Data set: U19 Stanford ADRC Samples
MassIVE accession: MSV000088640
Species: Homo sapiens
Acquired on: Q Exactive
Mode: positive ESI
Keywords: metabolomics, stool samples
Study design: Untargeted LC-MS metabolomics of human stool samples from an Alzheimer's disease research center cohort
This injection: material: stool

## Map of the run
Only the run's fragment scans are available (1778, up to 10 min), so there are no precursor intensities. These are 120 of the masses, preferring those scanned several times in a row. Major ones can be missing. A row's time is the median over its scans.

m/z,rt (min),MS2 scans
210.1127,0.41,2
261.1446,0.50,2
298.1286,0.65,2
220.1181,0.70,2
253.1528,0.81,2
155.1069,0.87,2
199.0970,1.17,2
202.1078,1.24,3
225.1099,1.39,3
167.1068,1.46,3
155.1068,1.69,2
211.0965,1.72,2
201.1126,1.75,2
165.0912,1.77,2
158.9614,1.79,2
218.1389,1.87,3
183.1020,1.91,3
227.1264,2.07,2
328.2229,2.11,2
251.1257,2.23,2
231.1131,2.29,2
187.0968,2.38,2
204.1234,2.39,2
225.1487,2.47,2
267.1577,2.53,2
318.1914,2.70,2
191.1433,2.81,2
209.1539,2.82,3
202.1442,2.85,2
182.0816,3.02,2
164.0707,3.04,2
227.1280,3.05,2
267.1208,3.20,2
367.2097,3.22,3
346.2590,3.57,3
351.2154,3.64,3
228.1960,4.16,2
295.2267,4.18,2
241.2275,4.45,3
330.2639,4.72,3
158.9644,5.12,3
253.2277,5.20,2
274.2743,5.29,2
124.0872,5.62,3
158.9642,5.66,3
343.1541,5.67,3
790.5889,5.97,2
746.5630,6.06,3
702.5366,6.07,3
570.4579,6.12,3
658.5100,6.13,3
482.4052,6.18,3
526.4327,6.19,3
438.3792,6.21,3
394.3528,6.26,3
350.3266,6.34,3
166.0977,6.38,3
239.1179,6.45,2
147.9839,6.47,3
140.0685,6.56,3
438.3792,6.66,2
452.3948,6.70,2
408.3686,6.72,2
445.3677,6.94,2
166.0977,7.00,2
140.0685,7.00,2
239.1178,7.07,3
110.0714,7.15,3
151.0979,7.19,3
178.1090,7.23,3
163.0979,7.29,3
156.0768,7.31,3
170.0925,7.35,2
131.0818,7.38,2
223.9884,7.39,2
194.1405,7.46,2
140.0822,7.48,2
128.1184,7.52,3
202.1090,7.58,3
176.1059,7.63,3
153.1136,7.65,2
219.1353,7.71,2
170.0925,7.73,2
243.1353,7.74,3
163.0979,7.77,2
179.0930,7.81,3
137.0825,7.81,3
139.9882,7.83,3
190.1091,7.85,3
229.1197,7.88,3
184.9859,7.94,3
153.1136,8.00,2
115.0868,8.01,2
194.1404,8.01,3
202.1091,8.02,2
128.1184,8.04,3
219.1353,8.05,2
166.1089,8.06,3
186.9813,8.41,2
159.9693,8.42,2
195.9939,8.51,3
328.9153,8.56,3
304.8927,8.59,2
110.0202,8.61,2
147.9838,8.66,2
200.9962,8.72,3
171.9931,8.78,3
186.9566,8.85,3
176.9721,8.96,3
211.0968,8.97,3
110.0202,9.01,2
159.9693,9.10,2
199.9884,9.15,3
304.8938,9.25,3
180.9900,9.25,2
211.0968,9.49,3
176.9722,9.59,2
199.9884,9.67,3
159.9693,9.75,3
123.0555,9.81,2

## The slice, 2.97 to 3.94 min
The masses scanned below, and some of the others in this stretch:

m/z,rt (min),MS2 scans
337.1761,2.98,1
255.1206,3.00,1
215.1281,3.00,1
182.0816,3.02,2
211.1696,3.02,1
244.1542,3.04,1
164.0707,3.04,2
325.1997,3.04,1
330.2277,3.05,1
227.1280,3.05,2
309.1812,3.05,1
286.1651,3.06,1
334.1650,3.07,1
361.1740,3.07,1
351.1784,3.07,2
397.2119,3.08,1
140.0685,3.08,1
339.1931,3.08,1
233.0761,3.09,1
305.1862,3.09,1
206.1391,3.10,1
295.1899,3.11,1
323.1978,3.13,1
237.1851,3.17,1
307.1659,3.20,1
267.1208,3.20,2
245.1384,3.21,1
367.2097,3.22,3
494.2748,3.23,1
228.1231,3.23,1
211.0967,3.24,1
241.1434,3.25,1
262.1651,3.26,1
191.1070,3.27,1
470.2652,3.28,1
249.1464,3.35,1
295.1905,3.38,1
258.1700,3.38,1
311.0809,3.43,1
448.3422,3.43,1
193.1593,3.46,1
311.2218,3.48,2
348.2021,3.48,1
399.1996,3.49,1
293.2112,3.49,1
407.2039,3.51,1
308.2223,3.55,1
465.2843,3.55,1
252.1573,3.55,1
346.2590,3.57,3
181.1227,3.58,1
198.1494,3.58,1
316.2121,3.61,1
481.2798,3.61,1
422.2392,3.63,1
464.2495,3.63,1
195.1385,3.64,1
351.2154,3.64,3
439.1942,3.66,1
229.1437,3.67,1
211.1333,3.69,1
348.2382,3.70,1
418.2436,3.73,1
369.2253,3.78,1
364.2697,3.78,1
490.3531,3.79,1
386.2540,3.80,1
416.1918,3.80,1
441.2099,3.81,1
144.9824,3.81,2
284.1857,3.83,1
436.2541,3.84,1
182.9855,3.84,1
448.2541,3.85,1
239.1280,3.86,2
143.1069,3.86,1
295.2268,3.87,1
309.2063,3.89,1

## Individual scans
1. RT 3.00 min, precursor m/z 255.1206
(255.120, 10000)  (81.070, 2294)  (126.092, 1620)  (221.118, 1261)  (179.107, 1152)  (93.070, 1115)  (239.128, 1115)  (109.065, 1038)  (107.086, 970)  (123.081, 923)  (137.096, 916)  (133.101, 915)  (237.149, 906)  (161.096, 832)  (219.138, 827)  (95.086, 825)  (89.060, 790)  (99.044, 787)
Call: Likely formula C11H20O5 ([M+Na]+, ion C11H20NaO5+).
Peak formulas, by exact mass: 81.070: C6H9+; 89.060: C4H9O2+; 93.070: C7H9+; 95.086: C7H11+; 99.044: C5H7O2+; 107.086: C8H11+; 109.065: C7H9O+; 123.081: C8H11O+; 133.101: C10H13+; 137.096: C9H13O+; 161.096: C11H13O+; 179.107: C11H15O2+; 255.120: C11H20NaO5+ precursor

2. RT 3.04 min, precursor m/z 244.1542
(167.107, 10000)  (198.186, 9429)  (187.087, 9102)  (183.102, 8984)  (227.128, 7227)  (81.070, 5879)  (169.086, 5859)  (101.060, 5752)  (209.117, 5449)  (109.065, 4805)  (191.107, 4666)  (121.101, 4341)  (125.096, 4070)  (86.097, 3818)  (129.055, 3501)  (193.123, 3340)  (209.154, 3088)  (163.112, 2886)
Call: The ion is C12H22NO4+. This scan alone may not settle the call.
Peak formulas, by exact mass: 81.070: C6H9+; 101.060: C5H9O2+; 109.065: C7H9O+; 121.101: C9H13+; 125.096: C8H13O+; 129.055: C6H9O3+; 163.112: C11H15O+; 167.107: C10H15O2+; 169.086: C9H13O3+; 183.102: C10H15O3+; 191.107: C12H15O2+; 209.117: C12H17O3+; 227.128: C12H19O4+

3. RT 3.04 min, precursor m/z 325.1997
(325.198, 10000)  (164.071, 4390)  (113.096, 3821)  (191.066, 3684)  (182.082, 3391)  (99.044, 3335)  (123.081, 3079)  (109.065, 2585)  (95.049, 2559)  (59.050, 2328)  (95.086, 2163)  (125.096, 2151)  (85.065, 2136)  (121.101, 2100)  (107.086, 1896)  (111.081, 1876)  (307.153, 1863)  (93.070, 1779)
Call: By mass alone: 125.096 C8H13O+, 123.081 C8H11O+, 121.101 C9H13+, 113.096 C7H13O+, 111.081 C7H11O+, 109.065 C7H9O+, 107.086 C8H11+, 99.044 C5H7O2+, 95.086 C7H11+, 95.049 C6H7O+, 93.070 C7H9+, 85.065 C5H9O+, 59.050 C3H7O+.

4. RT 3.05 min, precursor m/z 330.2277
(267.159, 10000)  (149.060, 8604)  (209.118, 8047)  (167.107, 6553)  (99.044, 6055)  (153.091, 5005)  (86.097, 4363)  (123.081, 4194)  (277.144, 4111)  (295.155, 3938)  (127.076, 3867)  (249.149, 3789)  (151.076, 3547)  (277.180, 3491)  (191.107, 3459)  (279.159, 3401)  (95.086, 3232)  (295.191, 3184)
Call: Ion formula probably C17H32NO5+.
Peak formulas, by exact mass: 86.097: C5H12N+; 95.086: C7H11+; 99.044: C5H7O2+; 123.081: C8H11O+; 127.076: C7H11O2+; 149.060: C9H9O2+; 151.076: C9H11O2+; 153.091: C9H13O2+; 167.107: C10H15O2+; 249.149: C15H21O3+; 267.159: C15H23O4+; 277.180: C17H25O3+; 295.191: C17H27O4+

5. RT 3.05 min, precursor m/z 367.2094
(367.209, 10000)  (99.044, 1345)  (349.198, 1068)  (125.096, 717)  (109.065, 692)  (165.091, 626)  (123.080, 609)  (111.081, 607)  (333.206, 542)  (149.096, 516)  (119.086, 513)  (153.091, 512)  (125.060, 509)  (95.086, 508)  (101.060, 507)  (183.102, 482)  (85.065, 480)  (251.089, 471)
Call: Losses from the precursor: H2O to 349.198. By mass alone: 149.096 C10H13O+, 125.096 C8H13O+, 125.060 C7H9O2+, 123.080 C8H11O+, 119.086 C9H11+, 111.081 C7H11O+, 109.065 C7H9O+, 101.060 C5H9O2+, 99.044 C5H7O2+, 95.086 C7H11+, 85.065 C5H9O+.

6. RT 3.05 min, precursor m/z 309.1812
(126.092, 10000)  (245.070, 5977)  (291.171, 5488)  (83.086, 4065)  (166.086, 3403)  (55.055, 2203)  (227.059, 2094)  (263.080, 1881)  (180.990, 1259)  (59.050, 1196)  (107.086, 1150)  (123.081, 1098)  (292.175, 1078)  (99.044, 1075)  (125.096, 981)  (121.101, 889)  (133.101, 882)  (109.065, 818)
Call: Likely formula C16H24N2O4 ([M+H]+, ion C16H25N2O4+). This scan alone may not settle the call.
Peak formulas, by exact mass: 55.055: C4H7+; 59.050: C3H7O+; 83.086: C6H11+; 99.044: C5H7O2+; 107.086: C8H11+; 109.065: C7H9O+; 121.101: C9H13+; 123.081: C8H11O+; 125.096: C8H13O+; 126.092: C7H12NO+; 133.101: C10H13+; 166.086: C9H12NO2+; 291.171: C16H23N2O3+

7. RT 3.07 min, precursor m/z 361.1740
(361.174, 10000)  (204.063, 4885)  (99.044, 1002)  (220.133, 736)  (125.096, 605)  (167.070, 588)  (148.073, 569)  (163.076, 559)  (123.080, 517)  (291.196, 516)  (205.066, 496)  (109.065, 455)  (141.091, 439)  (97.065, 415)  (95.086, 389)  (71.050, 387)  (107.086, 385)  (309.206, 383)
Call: By mass alone: 141.091 C8H13O2+, 125.096 C8H13O+, 123.080 C8H11O+, 109.065 C7H9O+, 107.086 C8H11+, 99.044 C5H7O2+, 97.065 C6H9O+, 95.086 C7H11+, 71.050 C4H7O+.

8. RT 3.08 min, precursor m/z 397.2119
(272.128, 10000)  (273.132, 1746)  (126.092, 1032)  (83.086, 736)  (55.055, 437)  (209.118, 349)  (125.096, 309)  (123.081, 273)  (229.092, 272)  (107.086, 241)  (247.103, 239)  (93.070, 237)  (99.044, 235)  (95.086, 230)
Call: Ion formula probably C23H29N2O4+.
Peak formulas, by exact mass: 55.055: C4H7+; 83.086: C6H11+; 126.092: C7H12NO+; 272.128: C16H18NO3+

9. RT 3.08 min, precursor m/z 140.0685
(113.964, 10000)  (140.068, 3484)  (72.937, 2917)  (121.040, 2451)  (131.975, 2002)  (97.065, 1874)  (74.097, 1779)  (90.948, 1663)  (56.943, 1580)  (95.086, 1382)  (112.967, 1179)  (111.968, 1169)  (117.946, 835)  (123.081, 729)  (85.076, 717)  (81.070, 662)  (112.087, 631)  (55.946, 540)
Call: No confident match or formula.

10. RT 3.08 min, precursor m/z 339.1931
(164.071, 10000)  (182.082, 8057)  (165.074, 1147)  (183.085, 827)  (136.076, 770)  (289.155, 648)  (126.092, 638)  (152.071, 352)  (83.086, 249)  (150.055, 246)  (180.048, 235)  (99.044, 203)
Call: By mass alone: 136.076 C8H10NO+, 126.092 C7H12NO+.

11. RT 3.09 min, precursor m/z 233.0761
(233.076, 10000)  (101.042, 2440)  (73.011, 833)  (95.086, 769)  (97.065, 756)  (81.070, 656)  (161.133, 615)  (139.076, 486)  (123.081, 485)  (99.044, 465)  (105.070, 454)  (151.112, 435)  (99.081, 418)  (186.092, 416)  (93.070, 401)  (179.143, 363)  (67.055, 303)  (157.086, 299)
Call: Tentative formulas, best first: C10H18O2PS+, score 0.14. By mass alone: 105.070 C8H9+, 99.044 C5H7O2+, 93.070 C7H9+, 81.070 C6H9+, 67.055 C5H7+.

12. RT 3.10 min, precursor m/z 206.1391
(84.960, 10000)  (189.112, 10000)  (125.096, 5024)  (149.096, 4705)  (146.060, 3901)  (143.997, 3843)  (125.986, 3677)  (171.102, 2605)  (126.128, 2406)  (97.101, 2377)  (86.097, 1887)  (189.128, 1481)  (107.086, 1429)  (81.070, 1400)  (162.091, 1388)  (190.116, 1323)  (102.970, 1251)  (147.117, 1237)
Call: The ion is C9H20NO4+. Some main peaks are unassigned, so the spectrum may be mixed.

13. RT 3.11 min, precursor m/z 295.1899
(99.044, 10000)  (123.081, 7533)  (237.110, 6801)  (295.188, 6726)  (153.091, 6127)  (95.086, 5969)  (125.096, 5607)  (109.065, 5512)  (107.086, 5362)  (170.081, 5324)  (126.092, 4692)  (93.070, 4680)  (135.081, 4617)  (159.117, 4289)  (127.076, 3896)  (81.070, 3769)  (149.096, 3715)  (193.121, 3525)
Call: Ion formula probably C17H27O4+.
Peak formulas, by exact mass: 81.070: C6H9+; 93.070: C7H9+; 95.086: C7H11+; 99.044: C5H7O2+; 107.086: C8H11+; 109.065: C7H9O+; 123.081: C8H11O+; 125.096: C8H13O+; 127.076: C7H11O2+; 135.081: C9H11O+; 149.096: C10H13O+; 153.091: C9H13O2+; 159.117: C12H15+; 295.188: C17H27O4+ precursor

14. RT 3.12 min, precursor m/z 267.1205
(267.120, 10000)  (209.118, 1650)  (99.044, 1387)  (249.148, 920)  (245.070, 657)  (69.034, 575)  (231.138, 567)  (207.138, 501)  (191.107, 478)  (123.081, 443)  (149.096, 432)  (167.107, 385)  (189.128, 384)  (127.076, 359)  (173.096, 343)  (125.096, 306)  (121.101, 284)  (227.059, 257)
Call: Likely formula C12H20O5 ([M+Na]+, ion C12H20NaO5+).
Peak formulas, by exact mass: 69.034: C4H5O+; 99.044: C5H7O2+; 121.101: C9H13+; 123.081: C8H11O+; 125.096: C8H13O+; 127.076: C7H11O2+; 149.096: C10H13O+; 167.107: C10H15O2+; 173.096: C12H13O+; 191.107: C12H15O2+; 209.118: C12H17O3+; 267.120: C12H20NaO5+ precursor

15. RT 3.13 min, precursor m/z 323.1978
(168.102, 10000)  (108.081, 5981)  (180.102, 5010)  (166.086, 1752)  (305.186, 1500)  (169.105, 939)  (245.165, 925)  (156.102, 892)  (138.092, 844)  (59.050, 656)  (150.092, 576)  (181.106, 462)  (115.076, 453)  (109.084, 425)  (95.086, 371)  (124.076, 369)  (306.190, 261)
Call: Ion formula probably C17H27N2O4+.
Peak formulas, by exact mass: 59.050: C3H7O+; 108.081: C7H10N+; 115.076: C6H11O2+; 138.092: C8H12NO+; 150.092: C9H12NO+; 156.102: C8H14NO2+; 166.086: C9H12NO2+; 168.102: C9H14NO2+; 180.102: C10H14NO2+; 245.165: C15H21N2O+; 305.186: C17H25N2O3+

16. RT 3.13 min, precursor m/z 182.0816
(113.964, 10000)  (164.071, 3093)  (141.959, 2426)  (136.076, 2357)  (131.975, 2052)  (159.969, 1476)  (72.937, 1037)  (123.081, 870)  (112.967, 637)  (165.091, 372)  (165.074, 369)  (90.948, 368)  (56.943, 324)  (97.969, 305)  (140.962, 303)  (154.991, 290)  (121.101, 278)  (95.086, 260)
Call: Ion formula probably C9H12NO3+. Some main peaks are unassigned, so the spectrum may be mixed.

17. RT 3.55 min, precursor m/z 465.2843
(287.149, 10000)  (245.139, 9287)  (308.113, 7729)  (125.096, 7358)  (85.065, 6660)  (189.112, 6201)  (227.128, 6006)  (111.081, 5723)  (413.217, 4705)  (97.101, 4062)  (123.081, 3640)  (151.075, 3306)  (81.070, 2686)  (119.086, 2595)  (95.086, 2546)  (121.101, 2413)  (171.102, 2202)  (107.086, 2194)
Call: The ion is C26H41O7+. This scan alone may not settle the call.
Peak formulas, by exact mass: 81.070: C6H9+; 85.065: C5H9O+; 95.086: C7H11+; 97.101: C7H13+; 107.086: C8H11+; 111.081: C7H11O+; 119.086: C9H11+; 121.101: C9H13+; 123.081: C8H11O+; 125.096: C8H13O+; 151.075: C9H11O2+; 171.102: C9H15O3+; 189.112: C9H17O4+; 227.128: C12H19O4+; 245.139: C12H21O5+; 287.149: C14H23O6+

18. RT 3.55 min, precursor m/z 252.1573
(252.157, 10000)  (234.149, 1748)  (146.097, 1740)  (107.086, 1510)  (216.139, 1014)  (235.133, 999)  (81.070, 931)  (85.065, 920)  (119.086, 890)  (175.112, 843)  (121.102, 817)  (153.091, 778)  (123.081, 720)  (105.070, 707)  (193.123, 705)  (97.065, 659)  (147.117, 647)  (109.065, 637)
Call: Likely formula C12H23NO3 ([M+Na]+, ion C12H23NNaO3+). Likely class: Fatty Acyls. Another ion of the same compound would help confirm this.
Peak formulas, by exact mass: 81.070: C6H9+; 85.065: C5H9O+; 97.065: C6H9O+; 105.070: C8H9+; 107.086: C8H11+; 109.065: C7H9O+; 119.086: C9H11+; 121.102: C9H13+; 123.081: C8H11O+; 146.097: C10H12N+; 147.117: C11H15+; 153.091: C9H13O2+; 175.112: C12H15O+; 193.123: C12H17O2+; 252.157: C12H23NNaO3+ precursor

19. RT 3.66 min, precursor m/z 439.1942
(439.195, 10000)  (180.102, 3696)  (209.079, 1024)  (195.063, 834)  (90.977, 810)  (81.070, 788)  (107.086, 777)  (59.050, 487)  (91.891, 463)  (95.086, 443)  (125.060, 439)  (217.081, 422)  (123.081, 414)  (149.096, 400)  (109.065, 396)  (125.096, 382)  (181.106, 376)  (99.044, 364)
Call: Ion formula probably C20H32NaO9+. Another ion of the same compound would help confirm this.
Peak formulas, by exact mass: 59.050: C3H7O+; 81.070: C6H9+; 95.086: C7H11+; 99.044: C5H7O2+; 107.086: C8H11+; 109.065: C7H9O+; 123.081: C8H11O+; 125.060: C7H9O2+; 125.096: C8H13O+; 149.096: C10H13O+; 195.063: C8H12NaO4+; 209.079: C9H14NaO4+; 439.195: C20H32NaO9+ precursor

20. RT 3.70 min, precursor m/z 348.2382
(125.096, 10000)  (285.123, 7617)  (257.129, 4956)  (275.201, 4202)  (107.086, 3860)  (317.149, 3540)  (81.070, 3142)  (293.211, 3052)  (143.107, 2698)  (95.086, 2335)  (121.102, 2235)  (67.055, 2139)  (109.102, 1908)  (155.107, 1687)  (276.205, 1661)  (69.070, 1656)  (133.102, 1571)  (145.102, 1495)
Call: Ion formula probably C17H34NO6+.
Peak formulas, by exact mass: 67.055: C5H7+; 69.070: C5H9+; 81.070: C6H9+; 95.086: C7H11+; 107.086: C8H11+; 109.102: C8H13+; 121.102: C9H13+; 125.096: C8H13O+; 133.102: C10H13+; 143.107: C8H15O2+; 145.102: C11H13+; 155.107: C9H15O2+

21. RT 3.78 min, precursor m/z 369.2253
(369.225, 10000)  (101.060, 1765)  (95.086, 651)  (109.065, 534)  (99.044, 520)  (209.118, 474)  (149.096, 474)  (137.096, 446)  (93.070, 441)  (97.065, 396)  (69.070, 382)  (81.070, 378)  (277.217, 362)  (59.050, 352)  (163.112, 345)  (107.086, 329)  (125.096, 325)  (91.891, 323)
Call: A weak lead: FA 18:1;O4, C18H34O6, [M+Na]+. Another ion of the same compound would help confirm this.
Peak formulas, by exact mass: 59.050: C3H7O+; 69.070: C5H9+; 81.070: C6H9+; 93.070: C7H9+; 95.086: C7H11+; 97.065: C6H9O+; 99.044: C5H7O2+; 101.060: C5H9O2+; 107.086: C8H11+; 109.065: C7H9O+; 125.096: C8H13O+; 137.096: C9H13O+; 149.096: C10H13O+; 163.112: C11H15O+; 277.217: C18H29O2+; 369.225: C18H34NaO6+ precursor

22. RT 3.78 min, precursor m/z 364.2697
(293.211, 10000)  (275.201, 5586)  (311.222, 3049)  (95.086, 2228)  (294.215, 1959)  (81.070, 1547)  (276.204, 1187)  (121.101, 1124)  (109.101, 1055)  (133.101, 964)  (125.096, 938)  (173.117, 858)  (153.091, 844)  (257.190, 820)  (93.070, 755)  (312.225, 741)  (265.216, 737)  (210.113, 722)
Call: Comes out with scan 21, and the two masses fit one molecule, C18H34O6, as [M+Na]+ there and [M+NH4]+ here. So this ion is probably C18H38NO6+.
Ranked candidates for C18H34O6 [M+NH4]+: Phloionic acid, O=C(O)CCCCCCCC(O)C(O)CCCCCCCC(=O)O (46%); not listed (54%)
Peak formulas, by exact mass: 81.070: C6H9+; 93.070: C7H9+; 95.086: C7H11+; 109.101: C8H13+; 121.101: C9H13+; 125.096: C8H13O+; 133.101: C10H13+; 153.091: C9H13O2+; 173.117: C9H17O3+; 265.216: C17H29O2+; 275.201: C18H27O2+; 293.211: C18H29O3+; 311.222: C18H31O4+

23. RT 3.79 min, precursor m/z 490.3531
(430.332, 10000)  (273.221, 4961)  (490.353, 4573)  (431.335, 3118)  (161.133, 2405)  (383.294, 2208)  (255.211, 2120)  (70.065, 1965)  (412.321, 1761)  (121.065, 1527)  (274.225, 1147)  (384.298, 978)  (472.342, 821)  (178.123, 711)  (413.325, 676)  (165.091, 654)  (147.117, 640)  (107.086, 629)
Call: Likely formula C29H47NO5 ([M+H]+, ion C29H48NO5+). Likely class: Steroids and steroid derivatives.
Ranked candidates for C29H47NO5 [M+H]+: CC(=O)OC1CC(CO)CNC12OC1CC3C4CCC5CC(O)CCC5(C)C4CCC3(C)C1C2C (in silico) (15%); CC(=O)OC1CCC2(C)C(CCC3C2CCC2(C)C3CC3OC4(NCC(CO)CC4O)C(C)C32)C1 (in silico) (3%); not listed (82%)
Peak formulas, by exact mass: 70.065: C4H8N+; 107.086: C8H11+; 121.065: C8H9O+; 147.117: C11H15+; 161.133: C12H17+; 165.091: C10H13O2+; 178.123: C11H16NO+; 255.211: C19H27+; 273.221: C19H29O+; 383.294: C26H39O2+; 412.321: C27H42NO2+; 430.332: C27H44NO3+; 472.342: C29H46NO4+; 490.353: C29H48NO5+ precursor

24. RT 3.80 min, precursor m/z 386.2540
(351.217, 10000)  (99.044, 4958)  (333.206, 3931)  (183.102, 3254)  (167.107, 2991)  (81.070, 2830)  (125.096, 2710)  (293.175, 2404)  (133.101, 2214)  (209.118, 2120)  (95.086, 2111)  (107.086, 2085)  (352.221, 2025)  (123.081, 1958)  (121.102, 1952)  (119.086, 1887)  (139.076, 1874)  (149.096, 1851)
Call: Likely formula C20H32O6 ([M+NH4]+, ion C20H36NO6+).
Peak formulas, by exact mass: 81.070: C6H9+; 95.086: C7H11+; 99.044: C5H7O2+; 107.086: C8H11+; 119.086: C9H11+; 121.102: C9H13+; 123.081: C8H11O+; 125.096: C8H13O+; 133.101: C10H13+; 139.076: C8H11O2+; 149.096: C10H13O+; 167.107: C10H15O2+; 183.102: C10H15O3+; 209.118: C12H17O3+; 293.175: C17H25O4+; 333.206: C20H29O4+; 351.217: C20H31O5+

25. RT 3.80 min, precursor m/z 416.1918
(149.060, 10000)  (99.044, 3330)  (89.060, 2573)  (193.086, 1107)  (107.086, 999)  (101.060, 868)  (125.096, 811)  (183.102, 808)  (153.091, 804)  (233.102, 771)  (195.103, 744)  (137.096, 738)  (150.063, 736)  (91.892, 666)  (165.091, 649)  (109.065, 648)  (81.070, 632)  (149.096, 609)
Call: Likely formula C19H26O9 ([M+NH4]+, ion C19H30NO9+). Likely class: Benzene and substituted derivatives.
Ranked candidates for C19H26O9 [M+NH4]+: O=C(CCC(=O)OCCOCCOC(=O)c1ccccc1)OCCOCCO (in silico) (11%); not listed (89%)
Peak formulas, by exact mass: 81.070: C6H9+; 89.060: C4H9O2+; 99.044: C5H7O2+; 101.060: C5H9O2+; 107.086: C8H11+; 109.065: C7H9O+; 125.096: C8H13O+; 137.096: C9H13O+; 149.060: C9H9O2+; 149.096: C10H13O+; 153.091: C9H13O2+; 165.091: C10H13O2+; 183.102: C10H15O3+; 193.086: C11H13O3+; 195.103: C11H15O3+; 233.102: C10H17O6+

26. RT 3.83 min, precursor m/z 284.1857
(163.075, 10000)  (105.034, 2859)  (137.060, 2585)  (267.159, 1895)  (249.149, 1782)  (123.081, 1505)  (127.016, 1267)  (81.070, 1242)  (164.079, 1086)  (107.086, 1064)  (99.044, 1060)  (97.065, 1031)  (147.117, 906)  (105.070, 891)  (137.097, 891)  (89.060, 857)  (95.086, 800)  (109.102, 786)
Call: The ion is C15H26NO4+.
Peak formulas, by exact mass: 81.070: C6H9+; 95.086: C7H11+; 97.065: C6H9O+; 99.044: C5H7O2+; 105.034: C7H5O+; 105.070: C8H9+; 107.086: C8H11+; 109.102: C8H13+; 123.081: C8H11O+; 137.060: C8H9O2+; 137.097: C9H13O+; 147.117: C11H15+; 249.149: C15H21O3+; 267.159: C15H23O4+

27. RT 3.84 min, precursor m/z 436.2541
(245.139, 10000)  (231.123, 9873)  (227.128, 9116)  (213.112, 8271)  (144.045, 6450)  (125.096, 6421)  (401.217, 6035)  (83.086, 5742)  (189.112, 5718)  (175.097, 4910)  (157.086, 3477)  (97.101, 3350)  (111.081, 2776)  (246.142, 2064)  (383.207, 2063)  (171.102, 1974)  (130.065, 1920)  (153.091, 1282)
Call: The ion is C20H38NO9+. Likely class: Glycerolipids.
Peak formulas, by exact mass: 83.086: C6H11+; 97.101: C7H13+; 111.081: C7H11O+; 125.096: C8H13O+; 153.091: C9H13O2+; 157.086: C8H13O3+; 171.102: C9H15O3+; 175.097: C8H15O4+; 189.112: C9H17O4+; 213.112: C11H17O4+; 227.128: C12H19O4+; 231.123: C11H19O5+; 245.139: C12H21O5+; 383.207: C20H31O7+; 401.217: C20H33O8+

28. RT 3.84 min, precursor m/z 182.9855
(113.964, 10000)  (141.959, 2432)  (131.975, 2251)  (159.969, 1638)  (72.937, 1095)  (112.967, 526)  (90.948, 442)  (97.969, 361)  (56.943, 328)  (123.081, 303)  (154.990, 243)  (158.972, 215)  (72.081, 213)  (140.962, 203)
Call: Reads as inorganic or metal-containing ion.

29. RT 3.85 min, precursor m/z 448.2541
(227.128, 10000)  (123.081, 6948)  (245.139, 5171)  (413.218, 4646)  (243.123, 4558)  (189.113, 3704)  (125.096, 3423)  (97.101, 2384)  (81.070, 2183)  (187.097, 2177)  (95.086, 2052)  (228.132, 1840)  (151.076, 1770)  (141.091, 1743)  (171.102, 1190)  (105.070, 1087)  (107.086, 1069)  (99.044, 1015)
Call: Ion formula probably C21H38NO9+.
Peak formulas, by exact mass: 81.070: C6H9+; 95.086: C7H11+; 97.101: C7H13+; 99.044: C5H7O2+; 105.070: C8H9+; 107.086: C8H11+; 123.081: C8H11O+; 125.096: C8H13O+; 141.091: C8H13O2+; 151.076: C9H11O2+; 171.102: C9H15O3+; 187.097: C9H15O4+; 189.113: C9H17O4+; 227.128: C12H19O4+; 243.123: C12H19O5+; 245.139: C12H21O5+; 413.218: C21H33O8+

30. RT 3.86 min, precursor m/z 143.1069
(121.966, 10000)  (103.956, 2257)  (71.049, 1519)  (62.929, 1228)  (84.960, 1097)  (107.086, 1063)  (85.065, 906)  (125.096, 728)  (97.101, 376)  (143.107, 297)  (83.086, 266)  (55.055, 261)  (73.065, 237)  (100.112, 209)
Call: The ion is C8H15O2+. Some main peaks are unassigned, so the spectrum may be mixed.

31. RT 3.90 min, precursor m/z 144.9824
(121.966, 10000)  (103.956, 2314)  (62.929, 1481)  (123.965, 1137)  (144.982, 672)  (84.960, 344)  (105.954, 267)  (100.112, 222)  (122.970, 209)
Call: Reads as inorganic or metal-containing ion.

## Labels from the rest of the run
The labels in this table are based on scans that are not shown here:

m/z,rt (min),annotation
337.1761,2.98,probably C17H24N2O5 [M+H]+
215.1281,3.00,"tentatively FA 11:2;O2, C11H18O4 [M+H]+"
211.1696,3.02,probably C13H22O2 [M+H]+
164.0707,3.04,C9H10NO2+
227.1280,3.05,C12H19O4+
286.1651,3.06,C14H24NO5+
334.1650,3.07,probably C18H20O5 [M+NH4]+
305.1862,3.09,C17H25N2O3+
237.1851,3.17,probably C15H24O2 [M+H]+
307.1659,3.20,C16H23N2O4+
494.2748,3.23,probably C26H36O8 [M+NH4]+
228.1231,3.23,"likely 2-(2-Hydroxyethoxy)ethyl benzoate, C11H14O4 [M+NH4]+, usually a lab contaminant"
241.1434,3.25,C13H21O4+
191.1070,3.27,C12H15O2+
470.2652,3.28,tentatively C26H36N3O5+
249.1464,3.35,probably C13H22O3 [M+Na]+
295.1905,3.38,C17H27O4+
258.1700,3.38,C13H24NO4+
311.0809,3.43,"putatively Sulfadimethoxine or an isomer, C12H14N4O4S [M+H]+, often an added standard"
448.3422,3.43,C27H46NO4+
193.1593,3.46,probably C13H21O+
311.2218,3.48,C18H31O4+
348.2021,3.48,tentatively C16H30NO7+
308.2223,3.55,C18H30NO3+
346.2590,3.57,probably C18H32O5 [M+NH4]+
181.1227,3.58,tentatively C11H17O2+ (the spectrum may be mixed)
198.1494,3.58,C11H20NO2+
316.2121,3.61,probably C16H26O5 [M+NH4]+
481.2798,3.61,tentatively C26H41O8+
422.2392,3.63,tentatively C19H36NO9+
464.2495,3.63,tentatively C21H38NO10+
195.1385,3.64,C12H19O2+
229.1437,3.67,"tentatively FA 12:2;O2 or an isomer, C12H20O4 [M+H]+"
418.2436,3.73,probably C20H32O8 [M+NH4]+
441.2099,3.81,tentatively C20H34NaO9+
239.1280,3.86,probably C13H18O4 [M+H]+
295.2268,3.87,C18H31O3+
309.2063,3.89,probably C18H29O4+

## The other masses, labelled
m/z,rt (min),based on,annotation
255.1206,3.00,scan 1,probably C11H20O5 [M+Na]+
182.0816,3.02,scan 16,tentatively C9H12NO3+ (the spectrum may be mixed)
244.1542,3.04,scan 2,probably C12H22NO4+
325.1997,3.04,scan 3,unknown
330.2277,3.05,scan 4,tentatively C17H32NO5+
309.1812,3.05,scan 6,probably C16H24N2O4 [M+H]+
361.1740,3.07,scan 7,unknown
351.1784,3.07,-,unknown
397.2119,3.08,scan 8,tentatively C23H29N2O4+
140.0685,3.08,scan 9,unknown
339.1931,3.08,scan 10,unknown
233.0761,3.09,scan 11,unknown
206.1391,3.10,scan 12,probably C9H20NO4+ (the spectrum may be mixed)
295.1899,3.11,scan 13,tentatively C17H27O4+
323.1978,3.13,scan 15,tentatively C17H27N2O4+
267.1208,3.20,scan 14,probably C12H20O5 [M+Na]+
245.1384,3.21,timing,probably [M+H]+ of the molecule that gives 267.1208 (C12H20O5)
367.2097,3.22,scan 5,unknown
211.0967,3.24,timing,"probably [M+H]+ of the molecule that gives 228.1231 (likely 2-(2-Hydroxyethoxy)ethyl benzoate), usually a lab contaminant"
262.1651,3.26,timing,probably [M+NH4]+ of the molecule that gives 267.1208 (C12H20O5)
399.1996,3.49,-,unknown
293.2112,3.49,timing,probably [M+H-2H2O]+ of the molecule that gives 346.2590 (C18H32O5)
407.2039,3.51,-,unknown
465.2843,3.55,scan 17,probably C26H41O7+
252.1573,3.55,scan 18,probably C12H23NO3 [M+Na]+
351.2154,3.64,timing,probably [M+Na]+ of the molecule that gives 346.2590 (C18H32O5)
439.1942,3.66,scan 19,tentatively C20H32NaO9+
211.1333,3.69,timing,probably [M+H-H2O]+ of the molecule that gives 229.1437 (tentatively FA 12:2;O2 or an isomer)
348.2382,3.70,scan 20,tentatively C17H34NO6+
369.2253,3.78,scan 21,"tentatively FA 18:1;O4, C18H34O6 [M+Na]+"
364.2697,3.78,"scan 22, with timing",probably [M+NH4]+ of the molecule that gives 369.2253 (tentatively FA 18:1;O4)
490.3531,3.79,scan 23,probably C29H47NO5 [M+H]+
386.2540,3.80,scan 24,probably C20H32O6 [M+NH4]+
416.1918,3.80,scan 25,probably C19H26O9 [M+NH4]+
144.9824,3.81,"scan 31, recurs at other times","probably an inorganic or metal-containing ion (perhaps background, or a peak's tail)"
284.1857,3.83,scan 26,C15H26NO4+
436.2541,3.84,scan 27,C20H38NO9+
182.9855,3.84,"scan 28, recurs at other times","probably an inorganic or metal-containing ion (perhaps background, or a peak's tail)"
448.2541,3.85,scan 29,tentatively C21H38NO9+
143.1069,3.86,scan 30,probably C8H15O2+ (the spectrum may be mixed)

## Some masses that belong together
- At 3.20 min, 3 masses probably come from one molecule, C12H20O5: 267.1208 [M+Na]+, 245.1384 [M+H]+ and 262.1651 [M+NH4]+.
- At 3.23 min, 2 masses probably come from one molecule, likely 2-(2-Hydroxyethoxy)ethyl benzoate (C11H14O4), usually a lab contaminant: 228.1231 [M+NH4]+ and 211.0967 [M+H]+.
- At 3.57 min, 3 masses probably come from one molecule, C18H32O5: 346.2590 [M+NH4]+, 351.2154 [M+Na]+ and 293.2112 [M+H-2H2O]+.
- At 3.67 min, 2 masses probably come from one molecule, tentatively FA 12:2;O2 or an isomer (C12H20O4): 229.1437 [M+H]+ and 211.1333 [M+H-H2O]+.
- At 3.78 min, 2 masses probably come from one molecule, tentatively FA 18:1;O4 (C18H34O6): 369.2253 [M+Na]+ and 364.2697 [M+NH4]+.